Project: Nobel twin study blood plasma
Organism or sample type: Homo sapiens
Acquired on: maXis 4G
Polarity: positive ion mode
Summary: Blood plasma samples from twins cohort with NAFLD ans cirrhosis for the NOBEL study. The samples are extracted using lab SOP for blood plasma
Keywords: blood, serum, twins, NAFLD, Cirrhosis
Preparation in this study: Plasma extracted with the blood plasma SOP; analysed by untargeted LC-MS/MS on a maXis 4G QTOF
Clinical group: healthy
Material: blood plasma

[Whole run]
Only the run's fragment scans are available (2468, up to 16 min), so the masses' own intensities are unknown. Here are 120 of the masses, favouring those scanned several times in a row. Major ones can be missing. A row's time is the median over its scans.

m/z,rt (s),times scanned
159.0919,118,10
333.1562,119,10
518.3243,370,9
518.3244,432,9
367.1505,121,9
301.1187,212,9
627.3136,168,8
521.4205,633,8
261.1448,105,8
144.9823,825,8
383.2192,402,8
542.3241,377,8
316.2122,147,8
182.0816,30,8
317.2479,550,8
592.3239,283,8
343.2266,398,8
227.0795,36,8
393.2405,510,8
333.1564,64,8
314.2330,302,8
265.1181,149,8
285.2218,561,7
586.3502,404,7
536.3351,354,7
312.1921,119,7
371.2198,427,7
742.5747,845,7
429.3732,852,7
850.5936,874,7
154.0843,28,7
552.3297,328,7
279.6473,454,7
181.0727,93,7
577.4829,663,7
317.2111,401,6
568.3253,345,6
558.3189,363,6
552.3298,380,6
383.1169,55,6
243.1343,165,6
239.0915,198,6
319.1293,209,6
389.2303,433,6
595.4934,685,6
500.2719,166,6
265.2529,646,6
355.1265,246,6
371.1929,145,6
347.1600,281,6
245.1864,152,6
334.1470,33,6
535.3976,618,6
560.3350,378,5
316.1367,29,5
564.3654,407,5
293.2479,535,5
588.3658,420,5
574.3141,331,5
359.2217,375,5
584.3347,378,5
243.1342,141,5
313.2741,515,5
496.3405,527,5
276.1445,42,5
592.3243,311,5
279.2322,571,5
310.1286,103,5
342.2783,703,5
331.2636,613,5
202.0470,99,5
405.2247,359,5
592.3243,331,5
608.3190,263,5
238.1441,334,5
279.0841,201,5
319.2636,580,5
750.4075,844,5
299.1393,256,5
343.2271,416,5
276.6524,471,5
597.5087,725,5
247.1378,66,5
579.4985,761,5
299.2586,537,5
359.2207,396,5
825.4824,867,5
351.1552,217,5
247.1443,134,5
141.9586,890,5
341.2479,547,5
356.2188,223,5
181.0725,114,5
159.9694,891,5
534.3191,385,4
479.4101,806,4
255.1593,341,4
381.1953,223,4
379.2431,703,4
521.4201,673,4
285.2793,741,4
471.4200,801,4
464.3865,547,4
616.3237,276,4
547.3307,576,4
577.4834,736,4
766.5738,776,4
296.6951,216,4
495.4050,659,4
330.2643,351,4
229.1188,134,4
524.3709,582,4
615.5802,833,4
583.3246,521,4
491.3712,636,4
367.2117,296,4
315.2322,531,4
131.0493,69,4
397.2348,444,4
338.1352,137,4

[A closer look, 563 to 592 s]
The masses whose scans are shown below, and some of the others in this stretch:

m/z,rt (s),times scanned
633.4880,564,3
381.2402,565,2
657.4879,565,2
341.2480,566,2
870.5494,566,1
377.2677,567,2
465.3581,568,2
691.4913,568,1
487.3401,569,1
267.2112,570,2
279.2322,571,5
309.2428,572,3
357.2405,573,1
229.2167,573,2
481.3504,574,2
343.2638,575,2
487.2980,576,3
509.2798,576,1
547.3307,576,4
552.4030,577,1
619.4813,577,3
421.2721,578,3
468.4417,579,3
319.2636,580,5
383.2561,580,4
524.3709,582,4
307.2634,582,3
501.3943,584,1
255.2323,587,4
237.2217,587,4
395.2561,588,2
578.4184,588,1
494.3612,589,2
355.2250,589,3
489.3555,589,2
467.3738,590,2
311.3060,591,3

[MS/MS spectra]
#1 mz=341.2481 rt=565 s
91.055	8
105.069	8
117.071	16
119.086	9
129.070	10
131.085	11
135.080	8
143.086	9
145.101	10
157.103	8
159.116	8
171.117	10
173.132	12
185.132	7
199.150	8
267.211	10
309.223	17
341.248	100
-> Ion formula C23H33O2+; adduct and structure open.
Assigned peaks: m/z 91.055 C7H7+; m/z 105.069 C8H9+; m/z 117.071 C9H9+; m/z 119.086 C9H11+; m/z 129.070 C10H9+; m/z 131.085 C10H11+; m/z 135.080 C9H11O+; m/z 143.086 C11H11+; m/z 145.101 C11H13+; m/z 159.116 C12H15+; m/z 171.117 C13H15+; m/z 173.132 C13H17+; m/z 185.132 C14H17+; m/z 267.211 C20H27+ (C3H6O2 lost); m/z 341.248 precursor

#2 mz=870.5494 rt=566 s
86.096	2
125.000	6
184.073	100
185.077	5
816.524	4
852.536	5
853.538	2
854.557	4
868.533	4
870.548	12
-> Ion formula probably C46H81NO12P+.
Candidates for C46H81NO12P [M+H]+, with the chance of each: CCCCCC(O)C=CC1C(=O)CC(O)C1CCCCCCC(=O)OCC(COP(=O)(O)OCC[N+](C)(C)C)OC(=O)CCCCCCCCc1oc(CCC)c(C)c1C: 0.06; CCCCCC(O)C=CC1C(=O)CC(O)C1CCCCCCC(=O)OC(COC(=O)CCCCCCCCc1oc(CCC)c(C)c1C)COP(=O)(O)OCC[N+](C)(C)C: 0.06; none of these: 0.88
Assigned peaks: m/z 125.000 C2H6O4P+; m/z 184.073 C5H15NO4P+; m/z 852.536 C46H79NO11P+ (H2O lost); m/z 870.548 precursor

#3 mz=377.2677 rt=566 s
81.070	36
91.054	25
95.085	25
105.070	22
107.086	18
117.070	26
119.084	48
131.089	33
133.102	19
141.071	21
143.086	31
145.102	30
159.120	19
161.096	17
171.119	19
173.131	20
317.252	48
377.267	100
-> By mass alone: 143.086 C11H11+, 133.102 C10H13+, 117.070 C9H9+, 107.086 C8H11+, 105.070 C8H9+, 95.085 C7H11+, 91.054 C7H7+, 81.070 C6H9+. Often a marker: 91.054 (benzyl or tropylium); isomers are possible. Formula: undetermined. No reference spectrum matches.

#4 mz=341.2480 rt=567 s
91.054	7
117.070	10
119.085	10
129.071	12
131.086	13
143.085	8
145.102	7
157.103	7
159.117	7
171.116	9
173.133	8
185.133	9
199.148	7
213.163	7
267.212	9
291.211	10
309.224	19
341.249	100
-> Ion formula C23H33O2+; adduct and structure open.
Assigned peaks: m/z 91.054 C7H7+; m/z 117.070 C9H9+; m/z 119.085 C9H11+; m/z 129.071 C10H9+; m/z 131.086 C10H11+; m/z 143.085 C11H11+; m/z 145.102 C11H13+; m/z 159.117 C12H15+; m/z 171.116 C13H15+; m/z 173.133 C13H17+; m/z 185.133 C14H17+; m/z 199.148 C15H19+; m/z 213.163 C16H21+; m/z 267.212 C20H27+ (C3H6O2 lost); m/z 291.211 C22H27+; m/z 341.249 precursor

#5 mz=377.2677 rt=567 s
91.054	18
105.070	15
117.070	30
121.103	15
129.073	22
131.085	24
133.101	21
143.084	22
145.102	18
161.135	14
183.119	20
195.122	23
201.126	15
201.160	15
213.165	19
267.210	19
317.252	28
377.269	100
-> Ion formula probably C23H37O4+.

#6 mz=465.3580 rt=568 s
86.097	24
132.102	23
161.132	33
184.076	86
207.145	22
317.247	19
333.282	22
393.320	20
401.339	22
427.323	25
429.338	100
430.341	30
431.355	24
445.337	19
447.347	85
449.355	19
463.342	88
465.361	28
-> Mass differences fit H2O to 447.347. By mass alone: 132.102 C6H14NO2+. Formula: undetermined. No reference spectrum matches.

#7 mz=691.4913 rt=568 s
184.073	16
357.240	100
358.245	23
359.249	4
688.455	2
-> Ion formula probably C42H68NaO6+.
Assigned peaks: m/z 357.240 C21H34NaO3+

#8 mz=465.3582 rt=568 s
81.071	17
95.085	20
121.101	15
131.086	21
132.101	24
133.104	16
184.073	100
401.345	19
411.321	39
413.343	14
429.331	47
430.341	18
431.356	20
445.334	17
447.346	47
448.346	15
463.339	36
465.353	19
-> By mass alone: 131.086 C10H11+, 121.101 C9H13+, 95.085 C7H11+. Formula: undetermined. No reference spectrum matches.

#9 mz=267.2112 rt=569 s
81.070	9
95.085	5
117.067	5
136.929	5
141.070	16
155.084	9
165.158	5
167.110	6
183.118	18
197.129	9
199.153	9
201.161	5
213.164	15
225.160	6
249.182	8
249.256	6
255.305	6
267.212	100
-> Ion formula probably C20H27+.

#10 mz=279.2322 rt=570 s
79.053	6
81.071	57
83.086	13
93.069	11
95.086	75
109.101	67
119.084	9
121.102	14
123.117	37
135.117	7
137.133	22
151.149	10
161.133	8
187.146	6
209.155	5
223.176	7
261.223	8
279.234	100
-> Likely the lipid FA 18:3 (C18H30O2, [M+H]+).
Assigned peaks: m/z 79.053 C6H7+; m/z 83.086 C6H11+; m/z 93.069 C7H9+; m/z 95.086 C7H11+; m/z 109.101 C8H13+; m/z 121.102 C9H13+; m/z 123.117 C9H15+; m/z 135.117 C10H15+; m/z 137.133 C10H17+; m/z 151.149 C11H19+; m/z 161.133 C12H17+; m/z 209.155 C13H21O2+ (C5H10 lost); m/z 279.234 precursor

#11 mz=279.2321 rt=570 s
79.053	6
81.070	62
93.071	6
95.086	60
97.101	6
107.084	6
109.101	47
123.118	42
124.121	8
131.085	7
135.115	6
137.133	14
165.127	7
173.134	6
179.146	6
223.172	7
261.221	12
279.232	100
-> Likely the lipid FA 18:3 (C18H30O2, [M+H]+).
Assigned peaks: m/z 79.053 C6H7+; m/z 81.070 C6H9+; m/z 93.071 C7H9+; m/z 95.086 C7H11+; m/z 97.101 C7H13+; m/z 109.101 C8H13+; m/z 123.118 C9H15+; m/z 131.085 C10H11+; m/z 137.133 C10H17+; m/z 165.127 C11H17O+; m/z 261.221 C18H29O+ (H2O lost); m/z 279.232 precursor

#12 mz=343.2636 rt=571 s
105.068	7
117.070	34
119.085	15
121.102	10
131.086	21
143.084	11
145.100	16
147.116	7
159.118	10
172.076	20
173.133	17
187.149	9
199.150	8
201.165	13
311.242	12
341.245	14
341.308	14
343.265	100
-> Ion formula probably C23H35O2+.

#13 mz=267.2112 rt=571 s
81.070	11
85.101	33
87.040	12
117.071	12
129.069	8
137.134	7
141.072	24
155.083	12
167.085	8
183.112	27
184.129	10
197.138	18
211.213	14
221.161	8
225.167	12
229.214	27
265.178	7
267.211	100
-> Ion formula probably C20H27+.

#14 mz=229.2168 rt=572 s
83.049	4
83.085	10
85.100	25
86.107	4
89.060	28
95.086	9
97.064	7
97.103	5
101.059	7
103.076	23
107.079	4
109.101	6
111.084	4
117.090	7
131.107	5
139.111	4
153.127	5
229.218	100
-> C14H29O2+; most likely C14H28O2 as [M+H]+. No structure assigned. Class: Fatty Acyls.
Assigned peaks: m/z 83.049 C5H7O+; m/z 83.085 C6H11+; m/z 85.100 C6H13+; m/z 95.086 C7H11+; m/z 97.064 C6H9O+; m/z 101.059 C5H9O2+; m/z 103.076 C5H11O2+; m/z 109.101 C8H13+; m/z 131.107 C7H15O2+ (C7H14 lost); m/z 229.218 precursor

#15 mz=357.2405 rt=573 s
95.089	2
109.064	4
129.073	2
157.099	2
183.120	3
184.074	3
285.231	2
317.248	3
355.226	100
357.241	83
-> Ion formula probably C21H34NaO3+. This scan alone may not settle the call.

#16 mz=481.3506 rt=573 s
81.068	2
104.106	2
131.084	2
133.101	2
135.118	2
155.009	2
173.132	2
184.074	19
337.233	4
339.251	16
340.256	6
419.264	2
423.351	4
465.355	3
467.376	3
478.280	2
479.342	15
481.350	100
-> By mass alone: 133.101 C10H13+. Formula: undetermined. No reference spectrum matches.

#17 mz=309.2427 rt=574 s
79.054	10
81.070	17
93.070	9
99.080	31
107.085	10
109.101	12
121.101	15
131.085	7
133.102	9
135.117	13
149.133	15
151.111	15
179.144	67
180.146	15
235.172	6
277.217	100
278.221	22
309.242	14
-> Ion formula C19H33O3+; adduct and structure open. Class: Fatty Acyls.
Assigned peaks: m/z 79.054 C6H7+; m/z 81.070 C6H9+; m/z 93.070 C7H9+; m/z 99.080 C6H11O+; m/z 107.085 C8H11+; m/z 109.101 C8H13+; m/z 121.101 C9H13+; m/z 135.117 C10H15+; m/z 149.133 C11H17+; m/z 151.111 C10H15O+; m/z 179.144 C12H19O+; m/z 277.217 C18H29O2+ (CH4O lost); m/z 309.242 precursor

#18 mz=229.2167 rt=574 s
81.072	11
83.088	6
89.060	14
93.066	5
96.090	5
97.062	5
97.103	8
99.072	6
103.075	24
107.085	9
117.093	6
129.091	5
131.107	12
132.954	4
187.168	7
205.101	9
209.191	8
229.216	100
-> Ion formula C14H29O2+; adduct and structure open.

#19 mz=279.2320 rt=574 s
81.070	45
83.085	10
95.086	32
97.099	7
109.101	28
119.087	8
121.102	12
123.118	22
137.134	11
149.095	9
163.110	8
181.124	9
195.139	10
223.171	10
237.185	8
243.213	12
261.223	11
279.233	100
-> Ion formula C18H31O2+; adduct and structure open. This scan alone may not settle the call.
Assigned peaks: m/z 81.070 C6H9+; m/z 83.085 C6H11+; m/z 95.086 C7H11+; m/z 109.101 C8H13+; m/z 121.102 C9H13+; m/z 123.118 C9H15+; m/z 149.095 C10H13O+; m/z 195.139 C12H19O2+ (C6H12 lost); m/z 237.185 C15H25O2+ (C3H6 lost); m/z 279.233 precursor

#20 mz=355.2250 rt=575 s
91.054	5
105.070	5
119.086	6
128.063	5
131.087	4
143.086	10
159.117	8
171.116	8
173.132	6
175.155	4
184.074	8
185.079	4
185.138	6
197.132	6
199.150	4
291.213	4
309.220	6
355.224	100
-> Mass differences fit CH2O2 to 309.220. By mass alone: 171.116 C13H15+, 159.117 C12H15+, 119.086 C9H11+, 105.070 C8H9+, 91.054 C7H7+. Often a marker: 91.054 (benzyl or tropylium); isomers are possible. Formula: undetermined. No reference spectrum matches.

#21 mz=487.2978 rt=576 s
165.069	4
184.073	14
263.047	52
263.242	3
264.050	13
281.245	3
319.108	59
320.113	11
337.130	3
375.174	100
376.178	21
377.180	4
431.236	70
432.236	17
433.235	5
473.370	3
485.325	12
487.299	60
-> Ion formula probably C29H44O4P+. This scan alone may not settle the call.

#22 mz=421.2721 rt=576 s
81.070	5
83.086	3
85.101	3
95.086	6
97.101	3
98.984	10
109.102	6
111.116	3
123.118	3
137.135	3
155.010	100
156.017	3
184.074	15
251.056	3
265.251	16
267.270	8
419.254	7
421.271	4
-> Ion formula probably C21H42O6P+.
Assigned peaks: m/z 81.070 C6H9+; m/z 95.086 C7H11+; m/z 98.984 H4O4P+; m/z 109.102 C8H13+; m/z 155.010 C3H8O5P+; m/z 421.271 precursor

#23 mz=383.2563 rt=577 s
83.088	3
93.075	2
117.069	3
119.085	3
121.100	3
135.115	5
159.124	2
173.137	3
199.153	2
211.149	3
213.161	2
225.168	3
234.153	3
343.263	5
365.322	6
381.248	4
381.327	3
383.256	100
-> Ion formula probably C23H36NaO3+. This scan alone may not settle the call.

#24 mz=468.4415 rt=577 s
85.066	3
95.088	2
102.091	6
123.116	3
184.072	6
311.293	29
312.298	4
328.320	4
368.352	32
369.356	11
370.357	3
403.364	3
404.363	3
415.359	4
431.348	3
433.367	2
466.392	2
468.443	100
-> Ion formula C29H58NO3+; adduct and structure open. This scan alone may not settle the call.

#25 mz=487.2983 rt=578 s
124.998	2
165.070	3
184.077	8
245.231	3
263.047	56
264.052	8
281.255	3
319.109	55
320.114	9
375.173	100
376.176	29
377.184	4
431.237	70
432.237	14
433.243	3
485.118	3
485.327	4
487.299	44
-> [M+H]+ of C29H43O4P; best candidate, uncertain: CC(C)(C)c1cc2c(c(C(C)(C)C)c1)OP(=O)(O)Oc1c(cc(C(C)(C)C)cc1C(C)(C)C)C2.
Candidates for C29H43O4P [M+H]+, with the chance of each: CC(C)(C)c1cc2c(c(C(C)(C)C)c1)OP(=O)(O)Oc1c(cc(C(C)(C)C)cc1C(C)(C)C)C2: 0.55; COP1(=O)Oc2c(cc(C(C)(C)C)cc2C(C)(C)C)-c2cc(C(C)(C)C)cc(C(C)(C)C)c2O1: 0.03; CC(C)(C)c1cc(C(C)(C)C)c2cc1Cc1cc(c(C(C)(C)C)cc1C(C)(C)C)OP(=O)(O)O2: 0.03; none of these: 0.39
Assigned peaks: m/z 263.047 C13H12O4P+; m/z 319.109 C17H20O4P+; m/z 375.173 C21H28O4P+; m/z 487.299 precursor

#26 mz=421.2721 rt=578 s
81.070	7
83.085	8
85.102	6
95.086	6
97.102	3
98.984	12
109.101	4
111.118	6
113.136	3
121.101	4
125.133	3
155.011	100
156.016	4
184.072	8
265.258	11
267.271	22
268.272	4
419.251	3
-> By mass alone: 83.085 C6H11+, 81.070 C6H9+. Formula candidates: C21H42O6P+ 0.14. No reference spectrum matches.

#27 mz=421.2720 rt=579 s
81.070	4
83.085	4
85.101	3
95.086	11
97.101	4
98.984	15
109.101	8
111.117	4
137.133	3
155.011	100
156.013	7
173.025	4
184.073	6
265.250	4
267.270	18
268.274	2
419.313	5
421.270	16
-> Ion formula probably C21H42O6P+.
Assigned peaks: m/z 81.070 C6H9+; m/z 83.085 C6H11+; m/z 95.086 C7H11+; m/z 98.984 H4O4P+; m/z 109.101 C8H13+; m/z 155.011 C3H8O5P+; m/z 421.270 precursor

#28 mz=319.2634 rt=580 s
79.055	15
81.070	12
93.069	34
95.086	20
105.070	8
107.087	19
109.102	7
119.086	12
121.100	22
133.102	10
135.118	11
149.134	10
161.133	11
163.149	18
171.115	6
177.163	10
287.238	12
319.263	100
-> Ion formula C21H35O2+; adduct and structure open.
Assigned peaks: m/z 79.055 C6H7+; m/z 81.070 C6H9+; m/z 93.069 C7H9+; m/z 95.086 C7H11+; m/z 105.070 C8H9+; m/z 109.102 C8H13+; m/z 119.086 C9H11+; m/z 133.102 C10H13+; m/z 135.118 C10H15+; m/z 149.134 C11H17+; m/z 161.133 C12H17+; m/z 177.163 C13H21+; m/z 287.238 C20H31O+ (CH4O lost); m/z 319.263 precursor

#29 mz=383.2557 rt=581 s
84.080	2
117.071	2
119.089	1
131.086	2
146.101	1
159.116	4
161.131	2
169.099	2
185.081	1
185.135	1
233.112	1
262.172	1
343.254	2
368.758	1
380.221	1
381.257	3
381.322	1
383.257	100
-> By mass alone: 159.116 C12H15+, 131.086 C10H11+, 84.080 C5H10N+. Often a marker: 84.080 (lysine or pipecolate immonium); isomers are possible. Formula: undetermined. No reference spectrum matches.

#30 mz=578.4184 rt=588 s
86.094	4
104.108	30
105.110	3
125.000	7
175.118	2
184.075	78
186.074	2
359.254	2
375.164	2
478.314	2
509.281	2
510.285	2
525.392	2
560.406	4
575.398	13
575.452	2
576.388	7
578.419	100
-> Level 3: LPC 22:1 | C30H60NO7P | [M+H]+.
Assigned peaks: m/z 104.108 C5H14NO+; m/z 125.000 C2H6O4P+; m/z 560.406 C30H59NO6P+ (H2O lost); m/z 578.419 precursor

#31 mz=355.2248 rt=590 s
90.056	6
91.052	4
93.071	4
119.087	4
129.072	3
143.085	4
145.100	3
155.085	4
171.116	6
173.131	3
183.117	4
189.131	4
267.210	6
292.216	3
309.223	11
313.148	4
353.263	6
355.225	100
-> Ion formula probably C21H32NaO3+.

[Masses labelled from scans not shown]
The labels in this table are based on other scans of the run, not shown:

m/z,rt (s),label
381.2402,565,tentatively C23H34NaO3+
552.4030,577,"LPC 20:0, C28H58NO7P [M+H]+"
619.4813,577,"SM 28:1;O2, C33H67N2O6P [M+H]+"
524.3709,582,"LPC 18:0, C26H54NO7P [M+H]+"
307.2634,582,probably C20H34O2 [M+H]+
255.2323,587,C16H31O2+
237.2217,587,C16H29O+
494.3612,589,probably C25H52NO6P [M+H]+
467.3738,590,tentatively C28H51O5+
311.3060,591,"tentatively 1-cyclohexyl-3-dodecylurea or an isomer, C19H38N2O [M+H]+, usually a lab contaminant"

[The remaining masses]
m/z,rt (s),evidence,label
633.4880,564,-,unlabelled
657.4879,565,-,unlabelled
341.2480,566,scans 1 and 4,C23H33O2+
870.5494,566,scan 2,tentatively C46H81NO12P+
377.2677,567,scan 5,tentatively C23H37O4+
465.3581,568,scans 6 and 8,unlabelled
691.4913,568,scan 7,tentatively C42H68NaO6+
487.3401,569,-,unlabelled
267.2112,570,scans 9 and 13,tentatively C20H27+
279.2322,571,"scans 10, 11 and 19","likely FA 18:3, C18H30O2 [M+H]+"
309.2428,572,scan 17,C19H33O3+
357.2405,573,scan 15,tentatively C21H34NaO3+
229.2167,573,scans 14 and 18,probably C14H28O2 [M+H]+
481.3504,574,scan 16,unlabelled
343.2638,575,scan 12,tentatively C23H35O2+
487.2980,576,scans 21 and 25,"tentatively CC(C)(C)c1cc2c(c(C(C)(C)C)c1)OP(=O)(O)Oc1c(cc(C(C)(C)C)cc1C(C)(C)C)C2, C29H43O4P [M+H]+, usually a lab contaminant"
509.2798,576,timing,"probably [M+Na]+ of the molecule that gives 487.2980 (C29H43O4P), usually a lab contaminant"
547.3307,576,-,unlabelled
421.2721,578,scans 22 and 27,tentatively C21H42O6P+
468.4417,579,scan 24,probably C29H58NO3+
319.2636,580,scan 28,C21H35O2+
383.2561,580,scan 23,tentatively C23H36NaO3+
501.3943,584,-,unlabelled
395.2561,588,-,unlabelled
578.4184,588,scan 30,"LPC 22:1, C30H60NO7P [M+H]+"
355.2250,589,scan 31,tentatively C21H32NaO3+
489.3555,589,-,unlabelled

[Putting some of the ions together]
- At 576 s, 2 masses probably come from one molecule, tentatively CC(C)(C)c1cc2c(c(C(C)(C)C)c1)OP(=O)(O)Oc1c(cc(C(C)(C)C)cc1C(C)(C)C)C2 (C29H43O4P), usually a lab contaminant: 487.2980 [M+H]+ and 509.2798 [M+Na]+.